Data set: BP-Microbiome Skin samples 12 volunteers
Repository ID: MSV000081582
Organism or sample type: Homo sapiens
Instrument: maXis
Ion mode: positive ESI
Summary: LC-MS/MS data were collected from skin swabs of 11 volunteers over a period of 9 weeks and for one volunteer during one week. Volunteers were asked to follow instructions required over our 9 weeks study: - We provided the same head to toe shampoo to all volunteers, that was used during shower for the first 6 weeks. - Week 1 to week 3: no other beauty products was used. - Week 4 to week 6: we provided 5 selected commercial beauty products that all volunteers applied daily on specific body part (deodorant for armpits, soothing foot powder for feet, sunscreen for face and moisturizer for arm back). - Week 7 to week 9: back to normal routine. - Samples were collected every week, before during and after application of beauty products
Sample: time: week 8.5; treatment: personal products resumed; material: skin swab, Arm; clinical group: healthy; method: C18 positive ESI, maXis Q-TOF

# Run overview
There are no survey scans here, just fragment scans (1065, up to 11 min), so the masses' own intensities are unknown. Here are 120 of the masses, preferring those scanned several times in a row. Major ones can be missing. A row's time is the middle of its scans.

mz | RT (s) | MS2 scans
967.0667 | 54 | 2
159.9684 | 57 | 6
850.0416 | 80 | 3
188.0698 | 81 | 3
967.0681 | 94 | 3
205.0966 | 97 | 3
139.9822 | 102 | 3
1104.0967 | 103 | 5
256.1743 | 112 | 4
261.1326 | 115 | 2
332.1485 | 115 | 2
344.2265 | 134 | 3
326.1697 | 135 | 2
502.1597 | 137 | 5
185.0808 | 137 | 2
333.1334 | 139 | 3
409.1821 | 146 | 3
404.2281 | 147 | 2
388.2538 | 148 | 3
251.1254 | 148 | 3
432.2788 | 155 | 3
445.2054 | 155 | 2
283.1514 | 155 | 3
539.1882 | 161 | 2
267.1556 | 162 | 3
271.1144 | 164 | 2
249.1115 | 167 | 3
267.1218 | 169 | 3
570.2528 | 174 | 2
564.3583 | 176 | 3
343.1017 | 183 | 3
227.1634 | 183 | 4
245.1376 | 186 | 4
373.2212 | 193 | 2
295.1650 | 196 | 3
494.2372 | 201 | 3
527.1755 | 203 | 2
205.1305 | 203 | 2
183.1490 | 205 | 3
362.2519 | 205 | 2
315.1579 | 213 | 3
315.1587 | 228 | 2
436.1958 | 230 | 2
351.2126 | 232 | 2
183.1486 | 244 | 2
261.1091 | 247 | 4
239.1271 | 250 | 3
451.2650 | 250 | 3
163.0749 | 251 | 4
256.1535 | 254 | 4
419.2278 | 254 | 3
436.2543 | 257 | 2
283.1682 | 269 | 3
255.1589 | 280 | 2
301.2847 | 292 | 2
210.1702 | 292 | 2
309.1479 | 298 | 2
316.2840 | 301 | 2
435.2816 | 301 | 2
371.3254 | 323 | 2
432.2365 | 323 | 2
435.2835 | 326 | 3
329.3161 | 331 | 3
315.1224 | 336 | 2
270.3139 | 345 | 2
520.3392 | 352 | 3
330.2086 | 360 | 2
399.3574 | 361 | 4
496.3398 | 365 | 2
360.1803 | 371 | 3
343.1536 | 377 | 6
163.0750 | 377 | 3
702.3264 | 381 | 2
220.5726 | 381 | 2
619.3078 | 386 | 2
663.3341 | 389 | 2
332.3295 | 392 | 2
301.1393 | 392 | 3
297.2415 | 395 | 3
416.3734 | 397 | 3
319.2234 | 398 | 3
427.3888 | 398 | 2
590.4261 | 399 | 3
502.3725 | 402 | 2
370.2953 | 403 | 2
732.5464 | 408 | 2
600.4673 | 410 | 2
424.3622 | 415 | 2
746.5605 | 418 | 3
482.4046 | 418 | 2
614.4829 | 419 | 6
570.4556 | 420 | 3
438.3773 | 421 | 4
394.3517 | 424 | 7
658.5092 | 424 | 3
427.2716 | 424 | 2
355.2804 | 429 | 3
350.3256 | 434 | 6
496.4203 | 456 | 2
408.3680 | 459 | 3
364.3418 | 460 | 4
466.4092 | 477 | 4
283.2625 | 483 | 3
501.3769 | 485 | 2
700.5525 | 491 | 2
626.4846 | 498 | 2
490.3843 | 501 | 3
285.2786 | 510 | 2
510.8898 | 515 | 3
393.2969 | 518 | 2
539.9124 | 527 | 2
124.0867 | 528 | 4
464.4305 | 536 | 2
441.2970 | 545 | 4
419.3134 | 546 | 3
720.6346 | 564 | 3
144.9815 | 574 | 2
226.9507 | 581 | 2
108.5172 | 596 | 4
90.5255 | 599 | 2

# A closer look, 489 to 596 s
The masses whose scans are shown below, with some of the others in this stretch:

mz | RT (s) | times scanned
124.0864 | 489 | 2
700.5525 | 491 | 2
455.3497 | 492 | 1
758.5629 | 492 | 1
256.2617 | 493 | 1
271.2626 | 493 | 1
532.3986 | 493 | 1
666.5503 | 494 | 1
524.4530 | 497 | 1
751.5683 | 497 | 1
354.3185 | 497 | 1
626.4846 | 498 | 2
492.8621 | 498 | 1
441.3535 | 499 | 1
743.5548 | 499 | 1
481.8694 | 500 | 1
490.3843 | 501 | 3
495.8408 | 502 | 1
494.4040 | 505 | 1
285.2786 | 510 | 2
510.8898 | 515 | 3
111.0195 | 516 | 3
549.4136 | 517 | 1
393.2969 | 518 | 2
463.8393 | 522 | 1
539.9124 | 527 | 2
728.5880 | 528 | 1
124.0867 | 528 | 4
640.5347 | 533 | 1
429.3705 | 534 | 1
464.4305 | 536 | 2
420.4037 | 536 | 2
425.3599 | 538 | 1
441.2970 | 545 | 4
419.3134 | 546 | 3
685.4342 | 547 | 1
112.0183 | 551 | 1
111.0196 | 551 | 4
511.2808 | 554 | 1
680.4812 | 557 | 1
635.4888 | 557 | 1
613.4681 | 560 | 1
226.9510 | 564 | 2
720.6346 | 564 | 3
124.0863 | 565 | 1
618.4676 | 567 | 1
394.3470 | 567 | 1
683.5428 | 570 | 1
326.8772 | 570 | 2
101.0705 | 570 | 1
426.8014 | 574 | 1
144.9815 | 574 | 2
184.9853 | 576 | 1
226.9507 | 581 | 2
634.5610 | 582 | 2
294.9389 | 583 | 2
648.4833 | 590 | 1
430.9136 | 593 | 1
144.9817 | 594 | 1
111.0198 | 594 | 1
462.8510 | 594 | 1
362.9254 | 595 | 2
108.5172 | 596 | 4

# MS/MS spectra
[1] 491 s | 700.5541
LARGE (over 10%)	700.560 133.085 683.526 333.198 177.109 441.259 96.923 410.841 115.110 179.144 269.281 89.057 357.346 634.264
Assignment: Ion formula probably C36H78NO11+. A better scan would help confirm this. Much of the strong signal is not assigned to this ion.

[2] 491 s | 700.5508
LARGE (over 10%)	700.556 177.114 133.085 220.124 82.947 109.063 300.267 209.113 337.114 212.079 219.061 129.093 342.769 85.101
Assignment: Ion formula probably C36H78NO11+. A better scan would help confirm this.

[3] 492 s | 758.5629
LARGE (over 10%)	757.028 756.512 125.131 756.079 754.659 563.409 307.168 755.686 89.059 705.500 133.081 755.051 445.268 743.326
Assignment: Ion formula probably C38H80NO13+. The call may need more than this one scan. Much of the strong signal is not assigned to this ion.

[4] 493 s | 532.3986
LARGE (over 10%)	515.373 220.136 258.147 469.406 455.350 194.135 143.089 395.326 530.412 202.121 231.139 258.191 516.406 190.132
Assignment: Ion formula probably C32H54NO5+. Much of the strong signal is not assigned to this ion.

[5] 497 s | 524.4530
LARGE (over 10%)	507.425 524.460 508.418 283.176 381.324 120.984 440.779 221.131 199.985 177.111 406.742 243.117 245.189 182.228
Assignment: Ion formula C28H62NO7+; adduct and structure open. A better scan would help confirm this.

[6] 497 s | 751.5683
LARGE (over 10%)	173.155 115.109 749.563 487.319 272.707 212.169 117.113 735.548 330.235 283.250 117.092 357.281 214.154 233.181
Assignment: Small ions: 173.155 C10H21O2+, 117.113 C4H13N4+, 117.092 C6H13O2+.

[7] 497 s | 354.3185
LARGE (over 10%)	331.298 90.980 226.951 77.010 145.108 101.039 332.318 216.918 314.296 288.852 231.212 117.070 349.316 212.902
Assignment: Small ions: 117.070 C9H9+, 101.039 C8H5+.

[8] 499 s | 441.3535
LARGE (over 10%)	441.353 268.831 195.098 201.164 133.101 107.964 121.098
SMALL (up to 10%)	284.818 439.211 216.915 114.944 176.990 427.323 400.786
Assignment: Ion formula probably C24H50NaO5+. Another ion of the same compound would help confirm this.

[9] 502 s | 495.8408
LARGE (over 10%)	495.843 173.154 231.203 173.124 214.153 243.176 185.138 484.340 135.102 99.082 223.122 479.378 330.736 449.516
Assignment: Small ions: 135.102 C6H15O3+.

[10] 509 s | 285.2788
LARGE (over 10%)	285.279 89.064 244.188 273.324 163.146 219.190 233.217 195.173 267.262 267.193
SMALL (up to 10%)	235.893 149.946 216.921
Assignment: Ion formula probably C18H37O2+. A better scan would help confirm this. Much of the strong signal is not assigned to this ion.

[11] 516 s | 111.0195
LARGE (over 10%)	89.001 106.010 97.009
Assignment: Ion formula probably C2H8O3P+. A better scan would help confirm this. Much of the strong signal is not assigned to this ion.

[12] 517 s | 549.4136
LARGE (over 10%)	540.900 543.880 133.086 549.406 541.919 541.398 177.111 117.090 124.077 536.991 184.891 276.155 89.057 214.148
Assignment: No confident match or formula.

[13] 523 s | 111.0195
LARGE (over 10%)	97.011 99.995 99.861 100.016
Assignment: Ion formula probably C2H8O3P+. A better scan would help confirm this. Much of the strong signal is not assigned to this ion.

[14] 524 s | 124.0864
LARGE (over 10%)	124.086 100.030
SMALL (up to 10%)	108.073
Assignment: Ion formula probably C6H10N3+. A better scan would help confirm this.

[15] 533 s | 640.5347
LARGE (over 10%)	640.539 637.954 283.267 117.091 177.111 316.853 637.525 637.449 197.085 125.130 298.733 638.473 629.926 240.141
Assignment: Ion formula probably C34H74NO9+. A better scan would help confirm this. Much of the strong signal is not assigned to this ion.

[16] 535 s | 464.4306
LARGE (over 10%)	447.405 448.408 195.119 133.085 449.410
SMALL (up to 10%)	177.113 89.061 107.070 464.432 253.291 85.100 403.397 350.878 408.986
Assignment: C26H58NO5+; most likely C26H54O5 as [M+NH4]+. No structure assigned. A better scan would help confirm this. Estimated probability 0.70.
Peak assignments:
m/z 85.100 C6H13+
m/z 107.070 C4H11O3+
m/z 447.405 C26H55O5+
m/z 464.432 C26H58NO5+ precursor
Possible structures for C26H54O5 [M+NH4]+ (probability):
2-[2-[2-(2-octadecoxyethoxy)ethoxy]ethoxy]ethanol, CCCCCCCCCCCCCCCCCCOCCOCCOCCOCCO (0.24)
not listed (0.76)

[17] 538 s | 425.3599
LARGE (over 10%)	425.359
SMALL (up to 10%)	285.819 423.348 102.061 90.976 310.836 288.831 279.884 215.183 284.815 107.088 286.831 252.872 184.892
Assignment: Ion formula C24H50NaO4+; adduct and structure open. Another ion of the same compound would help confirm this.

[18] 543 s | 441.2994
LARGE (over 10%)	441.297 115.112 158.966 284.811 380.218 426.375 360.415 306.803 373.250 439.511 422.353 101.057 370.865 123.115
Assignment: Ion formula probably C26H42NaO4+. Another ion of the same compound would help confirm this.

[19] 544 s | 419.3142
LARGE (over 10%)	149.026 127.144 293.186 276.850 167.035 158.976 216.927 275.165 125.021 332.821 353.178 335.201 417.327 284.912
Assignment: Ion formula probably C26H43O4+. A better scan would help confirm this. Much of the strong signal is not assigned to this ion.

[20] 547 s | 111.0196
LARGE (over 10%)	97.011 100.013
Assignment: Ion formula probably C2H8O3P+. A better scan would help confirm this.

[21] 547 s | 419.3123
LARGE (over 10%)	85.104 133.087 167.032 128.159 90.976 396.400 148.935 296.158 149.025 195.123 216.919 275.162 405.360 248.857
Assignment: Ion formula probably C26H43O4+. A better scan would help confirm this. Much of the strong signal is not assigned to this ion.

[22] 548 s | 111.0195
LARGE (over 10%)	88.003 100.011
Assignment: Ion formula probably C2H8O3P+. A better scan would help confirm this.

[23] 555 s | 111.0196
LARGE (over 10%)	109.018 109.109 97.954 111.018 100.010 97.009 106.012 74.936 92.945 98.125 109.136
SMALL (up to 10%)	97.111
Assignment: Ion formula probably C2H8O3P+. A better scan would help confirm this. Much of the strong signal is not assigned to this ion.

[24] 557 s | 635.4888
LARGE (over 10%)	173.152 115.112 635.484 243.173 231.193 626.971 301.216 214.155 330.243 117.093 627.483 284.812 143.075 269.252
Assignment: No confident match or formula.

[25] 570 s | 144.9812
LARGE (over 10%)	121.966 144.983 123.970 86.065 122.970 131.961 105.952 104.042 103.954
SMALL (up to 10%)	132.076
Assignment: Likely inorganic or metal-containing ion. Estimated probability 0.80.

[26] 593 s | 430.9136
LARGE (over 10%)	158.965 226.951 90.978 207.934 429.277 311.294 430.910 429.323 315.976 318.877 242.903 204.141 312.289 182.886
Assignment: Likely salt cluster ion. A better scan would help confirm this. Estimated probability 0.78.

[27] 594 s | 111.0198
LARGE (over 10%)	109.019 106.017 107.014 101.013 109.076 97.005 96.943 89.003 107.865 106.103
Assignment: Ion formula probably C2H8O3P+. A better scan would help confirm this. Much of the strong signal is not assigned to this ion.

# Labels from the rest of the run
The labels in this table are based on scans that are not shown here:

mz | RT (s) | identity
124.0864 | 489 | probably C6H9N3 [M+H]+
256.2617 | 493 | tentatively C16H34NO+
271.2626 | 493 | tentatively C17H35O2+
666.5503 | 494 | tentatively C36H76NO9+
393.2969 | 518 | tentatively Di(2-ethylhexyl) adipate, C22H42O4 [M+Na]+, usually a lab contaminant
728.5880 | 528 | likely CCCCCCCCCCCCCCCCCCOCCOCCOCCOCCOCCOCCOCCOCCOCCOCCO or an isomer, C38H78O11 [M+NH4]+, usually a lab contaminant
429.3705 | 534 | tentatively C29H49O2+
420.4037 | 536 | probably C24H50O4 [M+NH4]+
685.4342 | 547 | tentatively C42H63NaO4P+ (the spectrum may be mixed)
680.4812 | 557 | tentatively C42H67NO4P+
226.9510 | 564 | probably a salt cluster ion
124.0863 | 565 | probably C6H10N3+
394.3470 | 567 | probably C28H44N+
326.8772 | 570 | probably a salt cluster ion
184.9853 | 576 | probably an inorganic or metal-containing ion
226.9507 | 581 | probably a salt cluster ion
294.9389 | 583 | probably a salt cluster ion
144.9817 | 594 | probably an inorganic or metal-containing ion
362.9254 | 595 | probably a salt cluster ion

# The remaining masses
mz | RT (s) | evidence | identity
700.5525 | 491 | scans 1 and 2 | tentatively C36H78NO11+ (the spectrum may be mixed)
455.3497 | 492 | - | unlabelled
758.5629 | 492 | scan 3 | tentatively C38H80NO13+ (the spectrum may be mixed)
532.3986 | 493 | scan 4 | tentatively C32H54NO5+ (the spectrum may be mixed)
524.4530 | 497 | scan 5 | probably C28H62NO7+
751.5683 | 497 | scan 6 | unlabelled
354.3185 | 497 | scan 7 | unlabelled
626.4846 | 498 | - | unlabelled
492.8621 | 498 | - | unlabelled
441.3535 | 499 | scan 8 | tentatively C24H50NaO5+
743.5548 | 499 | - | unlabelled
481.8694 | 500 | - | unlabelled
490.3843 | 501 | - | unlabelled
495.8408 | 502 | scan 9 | unlabelled
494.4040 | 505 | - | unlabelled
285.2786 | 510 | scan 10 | tentatively C18H37O2+ (the spectrum may be mixed)
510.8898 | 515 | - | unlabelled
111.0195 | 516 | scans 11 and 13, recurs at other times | tentatively C2H8O3P+ (the spectrum may be mixed) (perhaps background, or a peak's tail)
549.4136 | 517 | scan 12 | unlabelled
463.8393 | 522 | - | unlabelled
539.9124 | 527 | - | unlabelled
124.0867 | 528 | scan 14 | tentatively C6H10N3+
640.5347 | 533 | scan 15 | tentatively C34H74NO9+ (the spectrum may be mixed)
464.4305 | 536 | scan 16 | probably C26H54O5 [M+NH4]+
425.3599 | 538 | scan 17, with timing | probably [M+Na]+ of the molecule that gives 420.4037 (C24H50O4)
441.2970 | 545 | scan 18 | tentatively C26H42NaO4+
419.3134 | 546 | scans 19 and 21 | tentatively C26H43O4+ (the spectrum may be mixed)
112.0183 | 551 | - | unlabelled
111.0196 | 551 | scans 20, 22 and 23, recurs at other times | tentatively C2H8O3P+ (perhaps background, or a peak's tail)
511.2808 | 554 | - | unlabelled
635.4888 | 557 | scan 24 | unlabelled
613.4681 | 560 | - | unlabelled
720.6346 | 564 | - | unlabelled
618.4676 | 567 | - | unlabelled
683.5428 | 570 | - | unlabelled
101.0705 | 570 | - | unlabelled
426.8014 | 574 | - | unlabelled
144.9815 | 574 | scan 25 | probably an inorganic or metal-containing ion
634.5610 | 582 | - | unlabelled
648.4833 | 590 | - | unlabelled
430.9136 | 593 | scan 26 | probably a salt cluster ion
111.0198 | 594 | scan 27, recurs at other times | tentatively C2H8O3P+ (the spectrum may be mixed) (perhaps background, or a peak's tail)
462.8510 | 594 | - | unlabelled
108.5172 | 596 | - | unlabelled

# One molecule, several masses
- At 536 s, 2 masses probably come from one molecule, C24H50O4: 420.4037 [M+NH4]+ and 425.3599 [M+Na]+.